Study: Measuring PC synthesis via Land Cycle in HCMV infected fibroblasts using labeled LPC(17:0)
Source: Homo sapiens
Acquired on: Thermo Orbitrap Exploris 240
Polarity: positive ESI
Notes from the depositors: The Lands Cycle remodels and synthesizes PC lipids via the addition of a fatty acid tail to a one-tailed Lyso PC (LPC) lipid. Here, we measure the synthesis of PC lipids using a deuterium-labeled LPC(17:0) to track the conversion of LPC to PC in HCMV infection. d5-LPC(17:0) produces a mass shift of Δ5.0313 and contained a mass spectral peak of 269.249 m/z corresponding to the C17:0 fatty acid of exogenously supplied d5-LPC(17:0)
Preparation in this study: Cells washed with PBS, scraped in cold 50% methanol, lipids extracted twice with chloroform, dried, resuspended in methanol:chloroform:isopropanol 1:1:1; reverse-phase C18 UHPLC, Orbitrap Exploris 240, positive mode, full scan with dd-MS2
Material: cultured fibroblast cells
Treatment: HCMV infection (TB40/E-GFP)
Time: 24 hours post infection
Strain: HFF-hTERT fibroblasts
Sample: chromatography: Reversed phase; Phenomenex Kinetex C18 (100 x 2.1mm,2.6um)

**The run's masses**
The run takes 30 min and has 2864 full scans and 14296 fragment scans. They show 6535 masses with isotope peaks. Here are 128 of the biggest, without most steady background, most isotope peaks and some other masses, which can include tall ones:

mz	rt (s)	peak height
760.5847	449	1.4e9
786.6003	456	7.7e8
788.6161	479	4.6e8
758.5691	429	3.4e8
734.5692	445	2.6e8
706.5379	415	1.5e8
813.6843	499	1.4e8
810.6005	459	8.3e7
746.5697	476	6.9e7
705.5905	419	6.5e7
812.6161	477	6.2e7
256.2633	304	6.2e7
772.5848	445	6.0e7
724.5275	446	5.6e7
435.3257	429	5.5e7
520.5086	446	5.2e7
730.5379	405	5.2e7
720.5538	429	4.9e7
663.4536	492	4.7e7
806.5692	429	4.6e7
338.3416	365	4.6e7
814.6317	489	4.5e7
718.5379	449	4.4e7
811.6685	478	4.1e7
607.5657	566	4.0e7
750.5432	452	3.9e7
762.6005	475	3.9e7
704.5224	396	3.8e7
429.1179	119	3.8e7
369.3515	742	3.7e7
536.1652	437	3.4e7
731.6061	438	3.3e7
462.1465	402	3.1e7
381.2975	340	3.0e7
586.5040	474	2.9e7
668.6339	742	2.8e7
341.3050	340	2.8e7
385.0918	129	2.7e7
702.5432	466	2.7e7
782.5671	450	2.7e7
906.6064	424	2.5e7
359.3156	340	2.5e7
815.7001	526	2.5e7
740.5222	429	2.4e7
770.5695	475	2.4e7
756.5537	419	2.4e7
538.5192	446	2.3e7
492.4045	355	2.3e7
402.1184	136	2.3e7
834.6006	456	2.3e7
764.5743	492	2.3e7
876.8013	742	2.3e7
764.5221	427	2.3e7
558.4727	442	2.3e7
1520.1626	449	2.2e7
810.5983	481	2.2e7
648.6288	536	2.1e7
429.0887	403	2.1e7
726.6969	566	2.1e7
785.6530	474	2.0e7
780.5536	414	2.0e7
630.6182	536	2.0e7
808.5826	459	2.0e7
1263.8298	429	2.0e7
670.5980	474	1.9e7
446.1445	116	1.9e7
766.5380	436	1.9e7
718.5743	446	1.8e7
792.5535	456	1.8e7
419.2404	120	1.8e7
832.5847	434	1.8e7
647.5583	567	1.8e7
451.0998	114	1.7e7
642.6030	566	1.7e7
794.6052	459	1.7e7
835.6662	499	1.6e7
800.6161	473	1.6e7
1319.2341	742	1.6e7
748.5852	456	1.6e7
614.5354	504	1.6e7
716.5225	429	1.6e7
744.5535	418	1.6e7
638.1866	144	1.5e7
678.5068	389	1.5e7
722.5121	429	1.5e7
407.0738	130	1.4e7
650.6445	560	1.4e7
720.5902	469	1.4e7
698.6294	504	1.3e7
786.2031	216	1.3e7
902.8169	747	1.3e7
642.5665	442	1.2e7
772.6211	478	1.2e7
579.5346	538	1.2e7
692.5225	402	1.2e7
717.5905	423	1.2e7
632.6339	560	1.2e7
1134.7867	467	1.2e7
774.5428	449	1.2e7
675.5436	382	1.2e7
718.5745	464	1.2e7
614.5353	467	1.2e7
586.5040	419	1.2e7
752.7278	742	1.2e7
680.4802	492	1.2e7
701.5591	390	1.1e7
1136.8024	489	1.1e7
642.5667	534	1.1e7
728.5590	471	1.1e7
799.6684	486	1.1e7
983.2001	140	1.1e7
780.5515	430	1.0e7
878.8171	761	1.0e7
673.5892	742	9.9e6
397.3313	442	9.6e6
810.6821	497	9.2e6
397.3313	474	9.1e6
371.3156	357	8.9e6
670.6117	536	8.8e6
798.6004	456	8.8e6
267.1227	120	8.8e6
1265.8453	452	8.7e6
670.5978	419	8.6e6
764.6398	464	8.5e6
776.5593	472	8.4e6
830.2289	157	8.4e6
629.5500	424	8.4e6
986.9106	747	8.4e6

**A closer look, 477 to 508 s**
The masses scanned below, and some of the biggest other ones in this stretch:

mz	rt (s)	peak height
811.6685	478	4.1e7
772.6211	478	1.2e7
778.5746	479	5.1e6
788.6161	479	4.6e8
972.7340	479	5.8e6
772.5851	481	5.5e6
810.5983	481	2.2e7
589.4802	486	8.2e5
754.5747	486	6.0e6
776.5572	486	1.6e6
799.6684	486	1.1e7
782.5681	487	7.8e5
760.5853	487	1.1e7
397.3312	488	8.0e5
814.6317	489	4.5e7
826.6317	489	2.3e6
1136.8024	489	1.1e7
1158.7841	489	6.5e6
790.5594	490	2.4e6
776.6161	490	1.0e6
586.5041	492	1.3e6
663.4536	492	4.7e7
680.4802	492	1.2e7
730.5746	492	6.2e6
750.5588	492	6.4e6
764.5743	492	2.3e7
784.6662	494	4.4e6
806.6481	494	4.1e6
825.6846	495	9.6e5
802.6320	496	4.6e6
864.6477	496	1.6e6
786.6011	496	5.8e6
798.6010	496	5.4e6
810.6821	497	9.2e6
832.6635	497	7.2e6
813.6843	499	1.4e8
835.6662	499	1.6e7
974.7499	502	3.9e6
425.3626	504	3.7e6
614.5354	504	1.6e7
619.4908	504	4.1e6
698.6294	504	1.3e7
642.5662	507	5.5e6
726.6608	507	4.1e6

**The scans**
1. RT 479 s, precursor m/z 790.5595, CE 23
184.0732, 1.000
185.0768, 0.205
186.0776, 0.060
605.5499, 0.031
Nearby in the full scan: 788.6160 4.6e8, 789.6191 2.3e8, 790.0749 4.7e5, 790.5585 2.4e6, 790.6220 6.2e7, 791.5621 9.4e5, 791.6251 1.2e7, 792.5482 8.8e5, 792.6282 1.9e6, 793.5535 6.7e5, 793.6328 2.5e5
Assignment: C42H81NO10P+; most likely C42H80NO10P as [M+H]+. No structure assigned. Estimated probability 0.93. Class: Glycerophospholipids.
Fragment ions: 184.0732 = C5H15NO4P+

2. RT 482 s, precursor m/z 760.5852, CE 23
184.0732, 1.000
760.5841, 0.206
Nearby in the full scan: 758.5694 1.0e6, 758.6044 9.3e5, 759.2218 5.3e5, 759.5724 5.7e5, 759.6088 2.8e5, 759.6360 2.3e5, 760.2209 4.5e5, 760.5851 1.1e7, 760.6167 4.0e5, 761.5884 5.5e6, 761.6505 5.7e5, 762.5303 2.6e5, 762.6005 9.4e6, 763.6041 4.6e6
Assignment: C42H83NO8P+; most likely C42H82NO8P as [M+H]+. No structure assigned. Estimated probability 0.90. Class: Glycerophospholipids.
Fragment ions: 760.5841 = C42H83NO8P+ precursor; 184.0732 = C5H15NO4P+

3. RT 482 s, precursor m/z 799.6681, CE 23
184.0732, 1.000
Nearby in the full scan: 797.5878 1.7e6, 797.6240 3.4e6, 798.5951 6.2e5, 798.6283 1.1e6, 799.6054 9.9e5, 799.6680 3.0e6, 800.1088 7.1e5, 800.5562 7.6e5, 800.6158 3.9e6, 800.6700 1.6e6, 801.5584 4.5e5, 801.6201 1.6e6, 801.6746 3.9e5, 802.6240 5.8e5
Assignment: Lipid SM 41:2;O2 (C46H91N2O6P, [M+H]+); chains and positions are not fixed. Estimated probability 0.97.
Fragment ions: 184.0732 = C5H15NO4P+

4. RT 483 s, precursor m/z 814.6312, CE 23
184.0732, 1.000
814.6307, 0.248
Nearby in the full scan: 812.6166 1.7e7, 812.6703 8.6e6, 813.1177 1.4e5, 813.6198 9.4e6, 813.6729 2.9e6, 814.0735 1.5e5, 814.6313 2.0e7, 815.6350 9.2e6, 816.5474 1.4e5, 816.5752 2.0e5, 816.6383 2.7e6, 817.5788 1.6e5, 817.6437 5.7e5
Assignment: C46H89NO8P+; most likely C46H88NO8P as [M+H]+. No structure assigned. Estimated probability 0.91. Class: Glycerophospholipids.
Fragment ions: 814.6307 = C46H89NO8P+ precursor; 184.0732 = C5H15NO4P+

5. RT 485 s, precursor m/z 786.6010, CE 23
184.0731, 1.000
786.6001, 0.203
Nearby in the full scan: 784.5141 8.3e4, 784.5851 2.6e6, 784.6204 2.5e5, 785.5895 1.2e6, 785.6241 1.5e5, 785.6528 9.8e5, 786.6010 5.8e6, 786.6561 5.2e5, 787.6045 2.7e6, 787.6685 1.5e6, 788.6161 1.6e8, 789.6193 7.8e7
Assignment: The ion is C44H85NO8P+. Estimated probability 0.96. Class: Glycerophospholipids.
Fragment ions: 786.6001 = C44H85NO8P+ precursor; 184.0731 = C5H15NO4P+

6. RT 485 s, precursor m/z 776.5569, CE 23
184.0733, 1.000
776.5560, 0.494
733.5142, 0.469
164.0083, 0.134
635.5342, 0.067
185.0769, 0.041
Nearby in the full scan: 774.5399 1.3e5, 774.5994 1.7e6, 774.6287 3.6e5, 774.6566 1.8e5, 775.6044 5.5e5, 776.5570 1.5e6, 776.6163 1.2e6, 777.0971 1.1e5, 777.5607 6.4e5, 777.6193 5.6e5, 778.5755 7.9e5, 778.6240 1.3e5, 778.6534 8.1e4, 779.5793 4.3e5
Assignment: Precursor ion composition C45H79NO7P+; no structure assigned.
Fragment ions: 776.5560 = C45H79NO7P+ precursor; 184.0733 = C5H15NO4P+

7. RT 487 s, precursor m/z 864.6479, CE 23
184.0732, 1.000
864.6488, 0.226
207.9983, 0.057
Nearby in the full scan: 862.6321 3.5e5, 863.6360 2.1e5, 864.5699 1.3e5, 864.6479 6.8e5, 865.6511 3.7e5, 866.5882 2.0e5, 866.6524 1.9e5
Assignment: Lipid: PC 42:5 (C50H90NO8P, [M+H]+). Sum composition; the individual chains are not resolved.
Fragment ions: 864.6488 = C50H91NO8P+ precursor; 184.0732 = C5H15NO4P+

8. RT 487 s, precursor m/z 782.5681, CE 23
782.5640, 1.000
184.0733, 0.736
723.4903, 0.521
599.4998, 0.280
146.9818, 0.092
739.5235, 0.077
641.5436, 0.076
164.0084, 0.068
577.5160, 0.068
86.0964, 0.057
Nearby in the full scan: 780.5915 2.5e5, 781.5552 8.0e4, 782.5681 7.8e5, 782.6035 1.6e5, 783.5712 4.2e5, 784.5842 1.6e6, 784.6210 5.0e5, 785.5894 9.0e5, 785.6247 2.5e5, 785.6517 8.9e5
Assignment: The ion is C42H82NNaO8P+. Estimated probability 0.97. Class: Glycerophospholipids.
Fragment ions: 782.5640 = C42H82NNaO8P+ precursor; 739.5235 = C40H77NaO8P+ (C2H5N lost); 599.4998 = C37H68NaO4+; 577.5160 = C35H70NaO4+; 164.0084 = C2H8NNaO4P+; 146.9818 = C2H5NaO4P+; 86.0964 = C5H12N+

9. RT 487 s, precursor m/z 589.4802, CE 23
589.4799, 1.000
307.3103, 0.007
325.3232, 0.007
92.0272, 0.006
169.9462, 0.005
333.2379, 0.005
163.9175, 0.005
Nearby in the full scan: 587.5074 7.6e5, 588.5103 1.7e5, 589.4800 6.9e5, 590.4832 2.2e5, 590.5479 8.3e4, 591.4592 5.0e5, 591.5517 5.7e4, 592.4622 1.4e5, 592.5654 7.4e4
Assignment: Tentative composition C35H66NaO5+. Another ion of the same compound would help confirm this.

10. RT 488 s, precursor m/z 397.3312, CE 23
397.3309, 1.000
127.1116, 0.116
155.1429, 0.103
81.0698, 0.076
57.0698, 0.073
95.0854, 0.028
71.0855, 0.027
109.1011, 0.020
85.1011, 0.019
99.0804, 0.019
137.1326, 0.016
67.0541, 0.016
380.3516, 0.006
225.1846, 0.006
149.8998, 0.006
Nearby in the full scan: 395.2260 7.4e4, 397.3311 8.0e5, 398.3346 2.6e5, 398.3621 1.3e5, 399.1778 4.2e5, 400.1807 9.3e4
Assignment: The ion is C24H45O4+. Estimated probability 0.99. Class: Fatty Acyls. May be an in-source fragment.
Fragment ions: 397.3309 = C24H45O4+ precursor; 225.1846 = C14H25O2+; 155.1429 = C10H19O+; 137.1326 = C10H17+; 127.1116 = C8H15O+; 109.1011 = C8H13+; 99.0804 = C6H11O+; 95.0854 = C7H11+; 85.1011 = C6H13+; 81.0698 = C6H9+; 71.0855 = C5H11+; 67.0541 = C5H7+; 57.0698 = C4H9+

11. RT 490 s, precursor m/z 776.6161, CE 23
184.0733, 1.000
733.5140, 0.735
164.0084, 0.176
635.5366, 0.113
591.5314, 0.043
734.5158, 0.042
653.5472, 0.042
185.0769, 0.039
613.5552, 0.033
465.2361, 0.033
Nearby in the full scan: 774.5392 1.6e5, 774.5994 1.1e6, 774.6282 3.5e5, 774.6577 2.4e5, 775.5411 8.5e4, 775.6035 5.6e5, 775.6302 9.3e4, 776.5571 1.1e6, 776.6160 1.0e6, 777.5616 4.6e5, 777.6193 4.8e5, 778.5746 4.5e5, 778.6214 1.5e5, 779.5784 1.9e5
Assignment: Lipid PC 35:0 (C43H86NO8P, [M+H]+); chains and positions are not fixed. This scan alone may not settle the call. Estimated probability 0.91. The spectrum may be mixed.
Fragment ions: 653.5472 = C36H78O7P+; 635.5366 = C36H76O6P+; 184.0733 = C5H15NO4P+

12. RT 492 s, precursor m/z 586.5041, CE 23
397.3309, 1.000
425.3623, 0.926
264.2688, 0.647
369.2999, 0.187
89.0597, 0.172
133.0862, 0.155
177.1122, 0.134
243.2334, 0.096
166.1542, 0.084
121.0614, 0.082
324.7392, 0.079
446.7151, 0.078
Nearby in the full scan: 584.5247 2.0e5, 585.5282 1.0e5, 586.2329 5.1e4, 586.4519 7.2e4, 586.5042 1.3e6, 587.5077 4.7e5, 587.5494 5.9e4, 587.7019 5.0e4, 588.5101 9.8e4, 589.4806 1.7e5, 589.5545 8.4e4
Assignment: The ion is C34H68NO6+. Estimated probability 1.00. Class: Glycerolipids.
Fragment ions: 425.3623 = C26H49O4+; 397.3309 = C24H45O4+; 369.2999 = C22H41O4+; 264.2688 = C18H34N+

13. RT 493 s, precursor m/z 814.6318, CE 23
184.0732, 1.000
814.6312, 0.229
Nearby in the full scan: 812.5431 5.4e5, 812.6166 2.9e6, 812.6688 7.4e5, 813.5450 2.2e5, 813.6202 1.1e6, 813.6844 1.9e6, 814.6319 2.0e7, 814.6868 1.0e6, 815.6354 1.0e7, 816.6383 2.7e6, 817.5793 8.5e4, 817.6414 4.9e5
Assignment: C46H89NO8P+; most likely C46H88NO8P as [M+H]+. No structure assigned. Estimated probability 0.99. Class: Glycerophospholipids.
Fragment ions: 814.6312 = C46H89NO8P+ precursor; 184.0732 = C5H15NO4P+

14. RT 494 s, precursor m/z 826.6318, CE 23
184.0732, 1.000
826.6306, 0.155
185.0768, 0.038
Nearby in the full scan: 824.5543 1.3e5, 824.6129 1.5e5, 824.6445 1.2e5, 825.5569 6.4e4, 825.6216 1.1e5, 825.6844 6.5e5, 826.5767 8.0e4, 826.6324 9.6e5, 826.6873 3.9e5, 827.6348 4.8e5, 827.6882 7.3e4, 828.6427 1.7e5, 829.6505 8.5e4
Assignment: The ion is C47H89NO8P+. Estimated probability 0.93. Class: Glycerophospholipids.
Fragment ions: 826.6306 = C47H89NO8P+ precursor; 184.0732 = C5H15NO4P+

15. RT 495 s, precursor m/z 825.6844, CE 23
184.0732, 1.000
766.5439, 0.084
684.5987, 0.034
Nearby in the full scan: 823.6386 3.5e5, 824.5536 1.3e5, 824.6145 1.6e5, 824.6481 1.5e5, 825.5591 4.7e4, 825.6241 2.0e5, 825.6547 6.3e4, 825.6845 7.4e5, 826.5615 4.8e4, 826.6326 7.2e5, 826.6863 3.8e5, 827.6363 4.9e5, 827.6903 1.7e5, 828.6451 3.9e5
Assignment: Tentative composition C48H94N2O6P+. Estimated probability 0.79. Class: Sphingolipids.
Fragment ions: 184.0732 = C5H15NO4P+

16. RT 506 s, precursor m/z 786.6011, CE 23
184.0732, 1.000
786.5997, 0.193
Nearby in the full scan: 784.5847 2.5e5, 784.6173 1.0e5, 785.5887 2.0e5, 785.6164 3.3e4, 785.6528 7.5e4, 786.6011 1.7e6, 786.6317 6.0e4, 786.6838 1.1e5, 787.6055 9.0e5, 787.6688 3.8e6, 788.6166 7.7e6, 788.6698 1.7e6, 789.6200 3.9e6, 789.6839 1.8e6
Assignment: The ion is C44H85NO8P+. Estimated probability 0.95. Class: Glycerophospholipids.
Fragment ions: 786.5997 = C44H85NO8P+ precursor; 184.0732 = C5H15NO4P+

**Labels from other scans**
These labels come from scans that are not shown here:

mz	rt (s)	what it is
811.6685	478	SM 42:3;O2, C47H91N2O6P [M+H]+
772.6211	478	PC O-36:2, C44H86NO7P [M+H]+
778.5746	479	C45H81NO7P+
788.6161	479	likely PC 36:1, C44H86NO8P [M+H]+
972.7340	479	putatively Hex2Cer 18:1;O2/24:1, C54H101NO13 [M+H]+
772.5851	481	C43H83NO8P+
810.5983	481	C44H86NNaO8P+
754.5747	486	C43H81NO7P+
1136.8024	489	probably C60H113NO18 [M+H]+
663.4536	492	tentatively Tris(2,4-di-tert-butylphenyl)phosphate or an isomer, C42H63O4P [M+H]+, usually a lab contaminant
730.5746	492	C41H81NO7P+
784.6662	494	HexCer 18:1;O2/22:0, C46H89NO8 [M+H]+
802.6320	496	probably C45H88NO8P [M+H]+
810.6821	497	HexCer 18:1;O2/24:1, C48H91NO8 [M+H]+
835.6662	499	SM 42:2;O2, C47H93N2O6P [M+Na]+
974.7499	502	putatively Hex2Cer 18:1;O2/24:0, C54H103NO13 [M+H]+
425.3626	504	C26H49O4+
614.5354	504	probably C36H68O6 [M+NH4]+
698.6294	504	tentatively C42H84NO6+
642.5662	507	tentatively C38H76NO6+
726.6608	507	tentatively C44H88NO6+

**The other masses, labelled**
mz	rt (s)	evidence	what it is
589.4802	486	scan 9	tentatively C35H66NaO5+
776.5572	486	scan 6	C45H79NO7P+
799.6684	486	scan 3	SM 41:2;O2, C46H91N2O6P [M+H]+
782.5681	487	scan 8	C42H82NNaO8P+
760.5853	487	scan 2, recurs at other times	probably C42H82NO8P [M+H]+ (perhaps background, or a peak's tail)
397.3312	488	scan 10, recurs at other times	C24H45O4+ (perhaps background, or a peak's tail)
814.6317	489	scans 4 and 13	probably C46H88NO8P [M+H]+
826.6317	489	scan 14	C47H89NO8P+
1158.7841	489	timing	probably [M+Na]+ of the molecule that gives 1136.8024 (C60H113NO18)
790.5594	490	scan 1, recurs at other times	probably C42H80NO10P [M+H]+ (perhaps background, or a peak's tail)
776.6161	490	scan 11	likely PC 35:0, C43H86NO8P [M+H]+ (the spectrum may be mixed)
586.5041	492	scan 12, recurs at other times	C34H68NO6+ (perhaps background, or a peak's tail)
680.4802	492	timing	probably [M+NH4]+ of the molecule that gives 663.4536 (tentatively Tris(2,4-di-tert-butylphenyl)phosphate or an isomer), usually a lab contaminant
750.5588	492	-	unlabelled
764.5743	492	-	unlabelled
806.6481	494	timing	probably [M+Na]+ of the molecule that gives 784.6662 (HexCer 18:1;O2/22:0)
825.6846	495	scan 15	tentatively C48H94N2O6P+
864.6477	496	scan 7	PC 42:5, C50H90NO8P [M+H]+
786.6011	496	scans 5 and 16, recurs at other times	C44H85NO8P+ (perhaps background, or a peak's tail)
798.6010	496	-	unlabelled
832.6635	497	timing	probably [M+Na]+ of the molecule that gives 810.6821 (HexCer 18:1;O2/24:1)
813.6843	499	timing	probably [M+H]+ of the molecule that gives 835.6662 (SM 42:2;O2)
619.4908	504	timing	probably [M+Na]+ of the molecule that gives 614.5354 (C36H68O6)

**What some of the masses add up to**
- At 489 s, 2 masses probably come from one molecule, C60H113NO18: 1136.8024 [M+H]+ and 1158.7841 [M+Na]+.
- At 492 s, 2 masses probably come from one molecule, tentatively Tris(2,4-di-tert-butylphenyl)phosphate or an isomer (C42H63O4P), usually a lab contaminant: 663.4536 [M+H]+ and 680.4802 [M+NH4]+.
- At 494 s, 2 masses probably come from one molecule, HexCer 18:1;O2/22:0 (C46H89NO8): 784.6662 [M+H]+ and 806.6481 [M+Na]+.
- At 497 s, 2 masses probably come from one molecule, HexCer 18:1;O2/24:1 (C48H91NO8): 810.6821 [M+H]+ and 832.6635 [M+Na]+.
- At 499 s, 2 masses probably come from one molecule, SM 42:2;O2 (C47H93N2O6P): 835.6662 [M+Na]+ and 813.6843 [M+H]+.
- At 504 s, 2 masses probably come from one molecule, C36H68O6: 614.5354 [M+NH4]+ and 619.4908 [M+Na]+.